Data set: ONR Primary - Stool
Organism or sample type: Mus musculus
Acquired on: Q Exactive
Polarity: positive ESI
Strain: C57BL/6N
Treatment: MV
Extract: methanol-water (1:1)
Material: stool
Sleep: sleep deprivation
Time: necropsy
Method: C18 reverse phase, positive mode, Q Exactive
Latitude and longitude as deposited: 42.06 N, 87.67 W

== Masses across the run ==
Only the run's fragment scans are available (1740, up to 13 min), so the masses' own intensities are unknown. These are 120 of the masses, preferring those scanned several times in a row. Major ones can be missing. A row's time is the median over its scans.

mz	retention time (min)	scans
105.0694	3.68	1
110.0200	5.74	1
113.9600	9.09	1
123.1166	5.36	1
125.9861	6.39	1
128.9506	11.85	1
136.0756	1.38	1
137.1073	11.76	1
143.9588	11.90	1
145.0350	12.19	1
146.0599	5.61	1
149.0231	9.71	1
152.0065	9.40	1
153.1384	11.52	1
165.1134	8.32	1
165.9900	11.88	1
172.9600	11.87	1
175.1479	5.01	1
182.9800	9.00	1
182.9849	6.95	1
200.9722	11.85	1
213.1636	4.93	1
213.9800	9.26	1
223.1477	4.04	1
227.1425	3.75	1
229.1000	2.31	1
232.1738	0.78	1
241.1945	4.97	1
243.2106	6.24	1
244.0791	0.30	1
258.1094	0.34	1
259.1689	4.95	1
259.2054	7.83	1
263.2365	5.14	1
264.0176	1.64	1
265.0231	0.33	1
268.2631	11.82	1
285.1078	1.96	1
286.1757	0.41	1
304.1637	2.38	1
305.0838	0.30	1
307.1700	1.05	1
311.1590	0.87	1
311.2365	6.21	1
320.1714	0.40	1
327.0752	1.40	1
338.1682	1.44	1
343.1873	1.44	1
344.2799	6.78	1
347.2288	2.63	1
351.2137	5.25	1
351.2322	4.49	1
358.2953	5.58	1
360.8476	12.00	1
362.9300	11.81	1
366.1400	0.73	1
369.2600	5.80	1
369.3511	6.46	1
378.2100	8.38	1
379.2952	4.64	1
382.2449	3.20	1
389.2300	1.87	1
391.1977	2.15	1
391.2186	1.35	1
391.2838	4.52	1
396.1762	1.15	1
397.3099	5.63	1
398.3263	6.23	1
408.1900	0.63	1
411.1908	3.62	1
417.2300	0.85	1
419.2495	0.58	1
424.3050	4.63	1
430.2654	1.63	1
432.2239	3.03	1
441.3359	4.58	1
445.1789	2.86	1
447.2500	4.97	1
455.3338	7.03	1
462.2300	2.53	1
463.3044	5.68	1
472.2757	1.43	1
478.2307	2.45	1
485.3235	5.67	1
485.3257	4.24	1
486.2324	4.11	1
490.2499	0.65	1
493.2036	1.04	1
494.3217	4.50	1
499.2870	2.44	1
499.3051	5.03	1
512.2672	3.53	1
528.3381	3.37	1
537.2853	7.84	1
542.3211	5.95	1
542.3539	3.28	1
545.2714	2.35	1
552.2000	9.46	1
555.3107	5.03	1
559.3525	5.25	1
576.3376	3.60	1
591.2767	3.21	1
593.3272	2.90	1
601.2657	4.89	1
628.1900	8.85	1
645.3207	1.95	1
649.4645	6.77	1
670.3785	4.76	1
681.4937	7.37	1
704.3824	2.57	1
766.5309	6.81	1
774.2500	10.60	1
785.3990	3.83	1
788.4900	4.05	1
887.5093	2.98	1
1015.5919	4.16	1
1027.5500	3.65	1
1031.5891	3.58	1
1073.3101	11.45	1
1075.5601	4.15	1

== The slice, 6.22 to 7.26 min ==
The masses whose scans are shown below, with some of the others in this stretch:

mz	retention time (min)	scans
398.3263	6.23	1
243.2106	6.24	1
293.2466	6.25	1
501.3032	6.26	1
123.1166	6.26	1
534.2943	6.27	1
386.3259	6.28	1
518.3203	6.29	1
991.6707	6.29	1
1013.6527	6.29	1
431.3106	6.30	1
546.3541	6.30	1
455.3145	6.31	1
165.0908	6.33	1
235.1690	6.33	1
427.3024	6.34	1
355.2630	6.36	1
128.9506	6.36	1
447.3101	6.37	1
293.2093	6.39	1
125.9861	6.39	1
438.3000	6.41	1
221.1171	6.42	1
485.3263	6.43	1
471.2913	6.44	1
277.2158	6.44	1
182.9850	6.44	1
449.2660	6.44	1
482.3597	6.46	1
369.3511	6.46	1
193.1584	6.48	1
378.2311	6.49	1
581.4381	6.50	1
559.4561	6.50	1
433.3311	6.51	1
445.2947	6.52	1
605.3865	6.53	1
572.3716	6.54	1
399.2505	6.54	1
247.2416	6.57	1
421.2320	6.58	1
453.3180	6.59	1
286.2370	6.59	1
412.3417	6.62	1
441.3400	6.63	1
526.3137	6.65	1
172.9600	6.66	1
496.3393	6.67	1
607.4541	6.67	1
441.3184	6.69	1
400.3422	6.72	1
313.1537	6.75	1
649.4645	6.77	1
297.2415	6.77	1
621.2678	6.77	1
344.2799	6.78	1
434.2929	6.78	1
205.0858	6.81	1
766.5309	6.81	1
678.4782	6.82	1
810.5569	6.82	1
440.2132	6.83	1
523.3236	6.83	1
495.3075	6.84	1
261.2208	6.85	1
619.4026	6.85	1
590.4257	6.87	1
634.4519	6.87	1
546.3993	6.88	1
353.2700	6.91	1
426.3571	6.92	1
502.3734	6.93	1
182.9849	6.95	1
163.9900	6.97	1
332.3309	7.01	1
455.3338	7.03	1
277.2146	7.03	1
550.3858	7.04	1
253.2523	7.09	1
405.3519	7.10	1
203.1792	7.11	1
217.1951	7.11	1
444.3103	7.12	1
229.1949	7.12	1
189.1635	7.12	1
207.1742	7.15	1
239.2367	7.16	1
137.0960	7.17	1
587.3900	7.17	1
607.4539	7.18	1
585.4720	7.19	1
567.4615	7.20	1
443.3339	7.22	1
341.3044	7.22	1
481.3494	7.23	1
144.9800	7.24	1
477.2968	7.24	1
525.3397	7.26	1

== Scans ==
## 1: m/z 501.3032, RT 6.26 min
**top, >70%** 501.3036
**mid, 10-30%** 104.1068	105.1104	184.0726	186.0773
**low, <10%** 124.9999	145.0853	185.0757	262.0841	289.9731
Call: Fragments with one fitting formula: 104.1068 C5H14NO+. Possible markers: 104.1068 (choline).

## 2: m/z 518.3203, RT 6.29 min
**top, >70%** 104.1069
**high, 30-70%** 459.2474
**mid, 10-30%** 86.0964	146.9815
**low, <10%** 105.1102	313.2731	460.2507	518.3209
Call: Neutral losses: C3H9N (trimethylamine) to 459.2474. Characteristic ions: 104.1069 choline. [M+Na]+ of LPC 16:0, C24H50NO7P; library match, given at the level the spectrum supports.

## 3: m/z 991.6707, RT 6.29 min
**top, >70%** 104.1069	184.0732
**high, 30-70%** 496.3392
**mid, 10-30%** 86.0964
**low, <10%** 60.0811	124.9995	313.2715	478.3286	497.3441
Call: Elutes with scan 2, and the two masses fit one molecule, C24H50NO7P, as [M+Na]+ there and [2M+H]+ here. The ion is then C48H101N2O14P2+.

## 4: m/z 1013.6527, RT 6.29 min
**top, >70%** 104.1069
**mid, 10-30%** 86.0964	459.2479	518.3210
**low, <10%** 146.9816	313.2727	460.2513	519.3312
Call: Appears at about the same time as scan 2, and the two masses fit one molecule, C24H50NO7P, as [M+Na]+ there and [2M+Na]+ here. That would make the ion C48H100N2NaO14P2+.

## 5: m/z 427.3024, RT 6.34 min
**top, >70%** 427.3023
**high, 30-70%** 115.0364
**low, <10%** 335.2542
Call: Ion formula C22H44NaO6+; adduct and structure open. (p = 0.94)

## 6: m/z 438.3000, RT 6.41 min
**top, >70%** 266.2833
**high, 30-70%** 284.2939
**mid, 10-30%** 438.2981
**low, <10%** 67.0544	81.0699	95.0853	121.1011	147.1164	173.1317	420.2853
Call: Peaks explained: 420.2853 C21H43NO5P+, 284.2939 C18H38NO+, 266.2833 C18H36N+, 95.0853 C7H11+, 81.0699 C6H9+, 67.0544 C5H7+. Probably LPE O-16:1, C21H44NO6P, as [M+H]+. (p = 0.89)

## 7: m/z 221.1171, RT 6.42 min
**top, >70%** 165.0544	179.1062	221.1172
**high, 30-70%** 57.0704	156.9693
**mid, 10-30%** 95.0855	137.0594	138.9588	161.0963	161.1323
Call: Assigned ions: 179.1062 C11H15O2+, 165.0544 C9H9O3+, 57.0704 C4H9+. Ion formula C13H17O3+; adduct and structure open. (p = 0.99).
Candidates for C13H16O3 [M+H]+, with the chance of each: 1-(5-Acetyl-2-hydroxyphenyl)-3-methylbutan-1-one, CC(=O)c1ccc(O)c(C(=O)CC(C)C)c1 (0.11); not listed (0.89)

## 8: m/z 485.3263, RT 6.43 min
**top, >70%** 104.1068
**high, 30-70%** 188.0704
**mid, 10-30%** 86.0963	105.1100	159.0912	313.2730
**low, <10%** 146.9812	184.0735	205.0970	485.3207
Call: Fragments with one fitting formula: 159.0912 C10H11N2+, 104.1068 C5H14NO+, 86.0963 C5H12N+. Possible markers: 159.0912 (tryptophan immonium), 104.1068 (choline).

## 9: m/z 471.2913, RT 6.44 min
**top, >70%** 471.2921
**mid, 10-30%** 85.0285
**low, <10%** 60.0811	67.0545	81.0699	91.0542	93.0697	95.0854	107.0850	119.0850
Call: Formula candidates: C20H43N2O10+ 0.10. Fragments with one fitting formula: 93.0697 C7H9+, 91.0542 C7H7+, 85.0285 C4H5O2+, 81.0699 C6H9+, 60.0811 C3H10N+. Possible markers: 91.0542 (benzyl or tropylium), 85.0285 (the acylcarnitine marker).

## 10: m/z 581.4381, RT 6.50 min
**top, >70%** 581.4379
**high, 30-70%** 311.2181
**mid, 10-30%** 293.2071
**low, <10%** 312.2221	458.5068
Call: Likely formula C32H62O7 ([M+Na]+, ion C32H62NaO7+). (p = 0.94)

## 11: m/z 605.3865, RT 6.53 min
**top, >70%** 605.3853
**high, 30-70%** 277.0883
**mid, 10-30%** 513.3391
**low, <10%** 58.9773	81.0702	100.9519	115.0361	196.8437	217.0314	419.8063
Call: Formula candidates: C29H58NaO11+ 0.33. Fragments with one fitting formula: 81.0702 C6H9+.

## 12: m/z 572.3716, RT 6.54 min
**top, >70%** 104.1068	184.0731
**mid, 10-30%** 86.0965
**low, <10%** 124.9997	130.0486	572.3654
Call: Level 3: LPC 22:4 | C30H54NO7P | [M+H]+.

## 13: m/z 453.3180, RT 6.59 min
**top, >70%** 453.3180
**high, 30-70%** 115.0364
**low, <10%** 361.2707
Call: Assigned product ions: 361.2707 C21H38NaO3+, 115.0364 C3H8NaO3+. Likely formula C24H46O6 ([M+Na]+, ion C24H46NaO6+). (p = 0.96)

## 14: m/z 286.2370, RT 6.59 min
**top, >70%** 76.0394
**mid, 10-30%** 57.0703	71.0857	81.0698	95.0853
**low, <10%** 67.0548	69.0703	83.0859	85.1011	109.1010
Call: C16H31NO3, seen as [M+H]+. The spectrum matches Gly-C14:0, CCCCCCCCCCCCCC(=O)NCC(=O)O (MSI level 2). The spectrum does not place double bonds or branches.

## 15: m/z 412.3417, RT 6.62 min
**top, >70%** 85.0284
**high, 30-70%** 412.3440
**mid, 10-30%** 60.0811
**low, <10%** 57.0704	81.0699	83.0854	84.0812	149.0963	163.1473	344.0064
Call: Fragments: 149.0963 C10H13O+, 85.0284 C4H5O2+, 81.0699 C6H9+, 60.0811 C3H10N+. Ion formula C24H46NO4+; adduct and structure open. (p = 1.00) Likely class: Fatty Acyls.

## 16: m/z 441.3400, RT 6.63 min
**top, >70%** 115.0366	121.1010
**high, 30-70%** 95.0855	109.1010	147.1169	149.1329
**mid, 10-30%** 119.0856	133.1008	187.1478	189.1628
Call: Fragments with one fitting formula: 149.1329 C11H17+, 147.1169 C11H15+, 121.1010 C9H13+, 109.1010 C8H13+, 95.0855 C7H11+.

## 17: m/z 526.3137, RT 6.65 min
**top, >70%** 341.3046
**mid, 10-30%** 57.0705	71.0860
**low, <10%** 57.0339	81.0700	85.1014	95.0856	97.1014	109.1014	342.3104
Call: Ion formula C24H49NO9P+; adduct and structure open. (p = 1.00) Likely class: Glycerophospholipids.

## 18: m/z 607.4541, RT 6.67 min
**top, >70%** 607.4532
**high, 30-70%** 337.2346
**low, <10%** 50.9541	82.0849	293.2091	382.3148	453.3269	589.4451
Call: Best ion formula, uncertain: C34H64NaO7+. (p = 0.72)

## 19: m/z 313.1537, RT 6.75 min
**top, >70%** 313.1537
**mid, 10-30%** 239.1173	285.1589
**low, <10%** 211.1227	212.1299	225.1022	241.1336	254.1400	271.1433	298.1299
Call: Fragments: 285.1589 C17H21N2O2+, 271.1433 C16H19N2O2+, 239.1173 C15H15N2O+. Ion formula C18H21N2O3+; adduct and structure open. (p = 0.92)

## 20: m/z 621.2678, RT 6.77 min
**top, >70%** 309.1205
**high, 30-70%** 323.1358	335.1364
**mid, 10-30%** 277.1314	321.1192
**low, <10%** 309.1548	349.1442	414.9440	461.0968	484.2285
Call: Likely formula C34H38N4O6 ([M+Na]+, ion C34H38N4NaO6+). (p = 0.70) Likely class: Tetrapyrroles and derivatives.

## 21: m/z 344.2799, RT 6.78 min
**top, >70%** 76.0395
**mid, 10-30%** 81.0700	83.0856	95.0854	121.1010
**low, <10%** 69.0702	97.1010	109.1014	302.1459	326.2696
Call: Ion formula C19H38NO4+; adduct and structure open. (p = 1.00) Likely class: Carboxylic acids and derivatives.

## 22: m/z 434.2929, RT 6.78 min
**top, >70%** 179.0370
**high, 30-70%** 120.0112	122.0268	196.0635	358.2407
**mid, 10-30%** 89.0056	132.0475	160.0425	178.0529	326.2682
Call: Peaks explained: 358.2407 C19H36NO3S+, 196.0635 C6H14NO4S+, 179.0370 C6H11O4S+, 120.0112 C3H6NO2S+. [M+H]+ of C22H43NO5S; a weak lead is CCCCCCCCCCCCCCCC(=O)NC(CSCC(O)CO)C(=O)O or something close to it. (p = 0.51) Likely class: Carboxylic acids and derivatives.

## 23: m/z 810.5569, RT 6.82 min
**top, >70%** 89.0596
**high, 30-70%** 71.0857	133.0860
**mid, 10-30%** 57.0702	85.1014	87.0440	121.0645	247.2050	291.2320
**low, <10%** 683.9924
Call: Likely formula C41H76O14 ([M+NH4]+, ion C41H80NO14+). (p = 0.91).
Candidates for C41H76O14 [M+NH4]+, with the chance of each: CCCCCCCCCc1ccc(OCCOCCOCCOCCOCCOCCOCCOCCOCCOCCOCCOCCOCCO)cc1 (0.46); CCCCCCC(C)(C)c1ccc(OCCOCCOCCOCCOCCOCCOCCOCCOCCOCCOCCOCCOCCO)cc1 (0.07); CCC(C)CCC(CC)c1ccc(OCCOCCOCCOCCOCCOCCOCCOCCOCCOCCOCCOCCOCCO)cc1 (0.05); CCCCCC(C)(CC)c1ccc(OCCOCCOCCOCCOCCOCCOCCOCCOCCOCCOCCOCCOCCO)cc1 (0.04); not listed (0.38)

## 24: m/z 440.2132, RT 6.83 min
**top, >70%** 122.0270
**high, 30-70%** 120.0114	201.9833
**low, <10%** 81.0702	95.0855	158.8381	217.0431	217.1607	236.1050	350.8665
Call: Fragments with one fitting formula: 95.0855 C7H11+, 81.0702 C6H9+.

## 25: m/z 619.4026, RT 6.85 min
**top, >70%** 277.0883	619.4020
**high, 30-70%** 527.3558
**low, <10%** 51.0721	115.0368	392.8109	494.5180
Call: Formula candidates: C30H60NaO11+ 0.14.

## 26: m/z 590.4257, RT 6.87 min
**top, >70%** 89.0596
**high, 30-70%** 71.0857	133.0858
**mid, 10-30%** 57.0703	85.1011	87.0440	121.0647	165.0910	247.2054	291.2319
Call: Assigned product ions: 121.0647 C8H9O+, 71.0857 C5H11+. Likely formula C31H56O9 ([M+NH4]+, ion C31H60NO9+). (p = 0.98). Likely class: Phenol ethers.
Candidates for C31H56O9 [M+NH4]+, with the chance of each: CCCCCCCCCc1ccc(OCCOCCOCCOCCOCCOCCOCCOCCO)cc1 (0.42); CCCCCCC(C)(C)c1ccc(OCCOCCOCCOCCOCCOCCOCCOCCO)cc1 (0.07); CCC(C)CCC(CC)c1ccc(OCCOCCOCCOCCOCCOCCOCCOCCO)cc1 (0.03); not listed (0.48)

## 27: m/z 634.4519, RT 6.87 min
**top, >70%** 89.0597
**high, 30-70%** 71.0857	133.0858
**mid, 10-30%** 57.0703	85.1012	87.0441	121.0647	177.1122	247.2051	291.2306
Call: C33H60O10, seen as [M+NH4]+. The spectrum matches Nonoxynol-9, CCCCCCCCCc1ccc(OCCOCCOCCOCCOCCOCCOCCOCCOCCO)cc1 (MSI level 2). Class: Benzenoids / Phenol ethers.

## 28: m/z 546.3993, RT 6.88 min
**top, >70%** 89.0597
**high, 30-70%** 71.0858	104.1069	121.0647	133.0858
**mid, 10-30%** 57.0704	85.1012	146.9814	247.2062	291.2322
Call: Ion formula C29H56NO8+; adduct and structure open. (p = 1.00) Likely class: Phenol ethers.

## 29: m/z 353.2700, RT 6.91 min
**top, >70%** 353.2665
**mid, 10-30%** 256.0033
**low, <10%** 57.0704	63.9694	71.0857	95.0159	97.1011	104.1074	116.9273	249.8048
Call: Fragments with one fitting formula: 104.1074 C5H14NO+, 97.1011 C7H13+, 71.0857 C5H11+, 57.0704 C4H9+. Possible markers: 104.1074 (choline).

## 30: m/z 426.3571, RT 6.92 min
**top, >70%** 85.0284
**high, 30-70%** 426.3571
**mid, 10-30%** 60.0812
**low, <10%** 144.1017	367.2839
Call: Assigned product ions: 85.0284 C4H5O2+, 60.0812 C3H10N+. Ion formula C25H48NO4+; adduct and structure open. (p = 1.00) Likely class: Fatty Acyls.

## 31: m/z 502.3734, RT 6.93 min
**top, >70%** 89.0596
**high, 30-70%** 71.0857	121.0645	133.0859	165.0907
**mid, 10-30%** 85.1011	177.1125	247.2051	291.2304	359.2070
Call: Ion formula C27H52NO7+; adduct and structure open. (p = 1.00) Likely class: Benzene and substituted derivatives.

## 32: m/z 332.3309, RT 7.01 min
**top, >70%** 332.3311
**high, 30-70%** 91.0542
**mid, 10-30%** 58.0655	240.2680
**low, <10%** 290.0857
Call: [M]+ of C23H42N: Benzyl-dimethyl-tetradecylammonium, CCCCCCCCCCCCCC[N+](C)(C)Cc1ccccc1, or an isomer much like it. (p = 0.96) Likely class: Benzene and substituted derivatives.

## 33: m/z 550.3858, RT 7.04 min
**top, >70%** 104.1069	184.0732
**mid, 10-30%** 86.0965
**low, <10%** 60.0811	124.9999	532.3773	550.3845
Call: Fragments: 184.0732 C5H15NO4P+, 124.9999 C2H6O4P+, 104.1069 C5H14NO+, 86.0965 C5H12N+, 60.0811 C3H10N+. [M+H]+ of LPC 20:1, C28H56NO7P (rule-based lipid annotation).

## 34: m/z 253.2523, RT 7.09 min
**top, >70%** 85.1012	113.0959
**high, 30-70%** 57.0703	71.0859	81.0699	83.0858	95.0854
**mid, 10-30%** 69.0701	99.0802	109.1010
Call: Ion formula C17H33O+; adduct and structure open. (p = 1.00)

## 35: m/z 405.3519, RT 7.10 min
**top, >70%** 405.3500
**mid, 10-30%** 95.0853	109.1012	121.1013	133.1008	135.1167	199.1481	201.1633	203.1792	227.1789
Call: Ion formula C30H45+; adduct and structure open. (p = 0.98)

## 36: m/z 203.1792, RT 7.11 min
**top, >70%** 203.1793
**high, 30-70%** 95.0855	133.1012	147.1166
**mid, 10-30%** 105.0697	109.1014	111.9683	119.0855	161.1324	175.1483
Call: Ion formula C15H23+; adduct and structure open. (p = 1.00)

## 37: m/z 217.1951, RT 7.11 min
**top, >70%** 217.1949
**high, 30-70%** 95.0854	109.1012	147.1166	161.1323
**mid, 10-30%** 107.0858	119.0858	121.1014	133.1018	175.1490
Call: Ion formula C16H25+; adduct and structure open. (p = 1.00)

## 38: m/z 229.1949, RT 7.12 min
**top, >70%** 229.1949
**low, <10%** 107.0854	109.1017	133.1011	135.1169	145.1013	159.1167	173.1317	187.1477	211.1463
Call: Ion formula C17H25+; adduct and structure open. This ion alone may not settle the call. (p = 0.92)

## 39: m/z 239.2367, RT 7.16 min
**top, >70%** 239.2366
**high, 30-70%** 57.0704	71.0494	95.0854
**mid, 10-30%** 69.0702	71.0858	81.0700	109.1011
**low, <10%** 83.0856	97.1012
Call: Ion formula C16H31O+; adduct and structure open. (p = 1.00) Likely class: Fatty Acyls.

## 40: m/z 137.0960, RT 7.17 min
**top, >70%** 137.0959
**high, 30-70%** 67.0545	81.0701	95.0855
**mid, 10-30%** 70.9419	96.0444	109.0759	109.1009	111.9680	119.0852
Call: Assigned ions: 109.1009 C8H13+, 95.0855 C7H11+, 81.0701 C6H9+, 67.0545 C5H7+. Ion formula C9H13O+; adduct and structure open. (p = 1.00).
Candidates for C9H12O [M+H]+, with the chance of each: 4-Ethyl-2-methylphenol, CCc1ccc(O)c(C)c1 (0.05); 2-Ethyl-6-methylphenol, CCc1cccc(C)c1O (0.04); Cc1ccc(C(C)O)cc1 (0.04); 2-Ethyl-4-methylphenol, CCc1cc(C)ccc1O (0.03); not listed (0.84)

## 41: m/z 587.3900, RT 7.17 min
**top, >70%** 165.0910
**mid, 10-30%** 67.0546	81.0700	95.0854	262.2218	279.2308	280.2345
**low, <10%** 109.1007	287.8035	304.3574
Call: Fragments with one fitting formula: 109.1007 C8H13+, 95.0854 C7H11+, 81.0700 C6H9+, 67.0546 C5H7+.

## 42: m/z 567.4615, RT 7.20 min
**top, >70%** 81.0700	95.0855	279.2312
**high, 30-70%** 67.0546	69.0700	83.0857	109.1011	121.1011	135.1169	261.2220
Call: Fragment formulas: 279.2312 C18H31O2+, 109.1011 C8H13+, 95.0855 C7H11+, 81.0700 C6H9+. Best ion formula, uncertain: C34H63O6+. (p = 0.53)

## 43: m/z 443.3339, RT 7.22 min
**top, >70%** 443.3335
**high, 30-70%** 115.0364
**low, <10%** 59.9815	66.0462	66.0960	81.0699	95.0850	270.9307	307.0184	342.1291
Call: Fragments with one fitting formula: 95.0850 C7H11+, 81.0699 C6H9+.

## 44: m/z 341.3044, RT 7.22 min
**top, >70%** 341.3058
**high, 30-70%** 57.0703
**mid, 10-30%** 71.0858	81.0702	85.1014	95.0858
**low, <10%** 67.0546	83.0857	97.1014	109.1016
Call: Ion formula C21H41O3+; adduct and structure open. (p = 1.00) Likely class: Glycerolipids.

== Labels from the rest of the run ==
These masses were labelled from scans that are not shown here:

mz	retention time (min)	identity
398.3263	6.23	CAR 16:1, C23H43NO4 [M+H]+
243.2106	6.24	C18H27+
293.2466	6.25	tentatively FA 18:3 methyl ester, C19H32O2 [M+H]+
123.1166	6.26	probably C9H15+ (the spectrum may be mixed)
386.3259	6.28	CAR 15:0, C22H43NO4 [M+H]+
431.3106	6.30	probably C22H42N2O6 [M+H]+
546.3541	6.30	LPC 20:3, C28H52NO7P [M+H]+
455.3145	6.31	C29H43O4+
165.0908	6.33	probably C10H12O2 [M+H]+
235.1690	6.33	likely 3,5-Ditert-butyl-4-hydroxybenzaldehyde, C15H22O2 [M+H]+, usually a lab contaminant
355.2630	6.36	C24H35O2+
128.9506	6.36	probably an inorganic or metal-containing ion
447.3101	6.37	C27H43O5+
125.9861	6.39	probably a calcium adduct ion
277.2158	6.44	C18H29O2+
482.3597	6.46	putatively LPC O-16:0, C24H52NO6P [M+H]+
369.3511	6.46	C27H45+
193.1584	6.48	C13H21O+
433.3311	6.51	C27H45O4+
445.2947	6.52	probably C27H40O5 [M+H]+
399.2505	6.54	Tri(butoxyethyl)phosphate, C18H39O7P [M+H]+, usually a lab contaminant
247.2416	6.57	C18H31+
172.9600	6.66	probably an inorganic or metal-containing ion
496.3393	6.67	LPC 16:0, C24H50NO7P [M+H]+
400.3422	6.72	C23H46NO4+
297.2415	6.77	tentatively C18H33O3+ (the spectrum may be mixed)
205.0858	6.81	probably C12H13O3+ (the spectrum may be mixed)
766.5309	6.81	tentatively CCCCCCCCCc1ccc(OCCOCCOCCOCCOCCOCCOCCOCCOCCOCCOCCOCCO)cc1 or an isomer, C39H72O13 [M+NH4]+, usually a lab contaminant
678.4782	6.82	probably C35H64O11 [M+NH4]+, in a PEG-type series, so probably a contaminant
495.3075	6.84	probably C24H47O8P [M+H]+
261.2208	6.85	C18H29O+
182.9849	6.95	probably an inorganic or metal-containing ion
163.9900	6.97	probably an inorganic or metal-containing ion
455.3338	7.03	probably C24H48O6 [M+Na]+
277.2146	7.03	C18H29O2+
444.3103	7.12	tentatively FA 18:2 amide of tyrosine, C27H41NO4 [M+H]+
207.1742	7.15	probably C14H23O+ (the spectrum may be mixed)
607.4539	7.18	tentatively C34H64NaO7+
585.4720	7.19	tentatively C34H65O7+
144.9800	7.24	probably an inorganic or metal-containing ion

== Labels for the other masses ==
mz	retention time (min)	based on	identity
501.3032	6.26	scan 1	unassigned
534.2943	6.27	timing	probably [M+K]+ of the molecule that gives 518.3203 (putatively LPC 16:0)
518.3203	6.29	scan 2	putatively LPC 16:0, C24H50NO7P [M+Na]+
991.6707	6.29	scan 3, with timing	probably [2M+H]+ of the molecule that gives 518.3203 (putatively LPC 16:0)
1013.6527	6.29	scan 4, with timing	probably [2M+Na]+ of the molecule that gives 518.3203 (putatively LPC 16:0)
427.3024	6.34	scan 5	C22H44NaO6+
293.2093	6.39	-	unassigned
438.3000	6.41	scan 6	likely LPE O-16:1, C21H44NO6P [M+H]+
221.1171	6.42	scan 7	C13H17O3+
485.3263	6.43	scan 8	unassigned
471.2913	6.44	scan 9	unassigned
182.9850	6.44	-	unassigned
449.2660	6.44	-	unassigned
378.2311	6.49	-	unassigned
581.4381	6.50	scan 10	probably C32H62O7 [M+Na]+
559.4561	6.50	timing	probably [M+H]+ of the molecule that gives 581.4381 (C32H62O7)
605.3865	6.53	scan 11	unassigned
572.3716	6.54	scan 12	LPC 22:4, C30H54NO7P [M+H]+
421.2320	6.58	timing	probably [M+Na]+ of the molecule that gives 399.2505 (Tri(butoxyethyl)phosphate), usually a lab contaminant
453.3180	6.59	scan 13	probably C24H46O6 [M+Na]+
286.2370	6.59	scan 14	putatively Gly-C14:0 or an isomer, C16H31NO3 [M+H]+
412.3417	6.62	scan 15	C24H46NO4+
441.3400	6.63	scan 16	unassigned
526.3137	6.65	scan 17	C24H49NO9P+
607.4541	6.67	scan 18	tentatively C34H64NaO7+
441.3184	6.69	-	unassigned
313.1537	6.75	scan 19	C18H21N2O3+
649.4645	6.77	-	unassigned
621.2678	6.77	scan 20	probably C34H38N4O6 [M+Na]+
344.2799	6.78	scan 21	C19H38NO4+
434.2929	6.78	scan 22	tentatively CCCCCCCCCCCCCCCC(=O)NC(CSCC(O)CO)C(=O)O or an isomer, C22H43NO5S [M+H]+
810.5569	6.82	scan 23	probably C41H76O14 [M+NH4]+, in a PEG-type series, so probably a contaminant
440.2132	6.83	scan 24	unassigned
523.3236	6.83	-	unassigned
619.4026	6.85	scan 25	unassigned
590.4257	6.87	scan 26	probably C31H56O9 [M+NH4]+, in a PEG-type series, so probably a contaminant
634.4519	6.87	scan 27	putatively Nonoxynol-9, C33H60O10 [M+NH4]+, usually a lab contaminant
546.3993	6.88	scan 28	C29H56NO8+, in a PEG-type series, so probably a contaminant
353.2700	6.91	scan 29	unassigned
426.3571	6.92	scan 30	C25H48NO4+
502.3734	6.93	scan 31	C27H52NO7+, in a PEG-type series, so probably a contaminant
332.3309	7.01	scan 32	Benzyl-dimethyl-tetradecylammonium or an isomer, C23H42N [M]+, usually a lab contaminant
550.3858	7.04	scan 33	LPC 20:1, C28H56NO7P [M+H]+
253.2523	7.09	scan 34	C17H33O+
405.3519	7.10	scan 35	C30H45+
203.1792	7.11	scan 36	C15H23+
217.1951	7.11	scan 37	C16H25+
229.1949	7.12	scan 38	probably C17H25+
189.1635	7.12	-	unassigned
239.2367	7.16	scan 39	C16H31O+
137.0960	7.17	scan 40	C9H13O+
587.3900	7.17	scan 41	unassigned
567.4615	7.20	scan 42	tentatively C34H63O6+
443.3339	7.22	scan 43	unassigned
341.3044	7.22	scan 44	C21H41O3+
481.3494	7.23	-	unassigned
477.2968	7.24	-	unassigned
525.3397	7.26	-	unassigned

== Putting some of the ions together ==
- At 6.29 min, 4 masses probably come from one molecule, putatively LPC 16:0 (C24H50NO7P): 518.3203 [M+Na]+, 534.2943 [M+K]+, 991.6707 [2M+H]+ and 1013.6527 [2M+Na]+.
- At 6.50 min, 2 masses probably come from one molecule, C32H62O7: 581.4381 [M+Na]+ and 559.4561 [M+H]+.
- At 6.54 min, 2 masses probably come from one molecule, Tri(butoxyethyl)phosphate (C18H39O7P), usually a lab contaminant: 399.2505 [M+H]+ and 421.2320 [M+Na]+.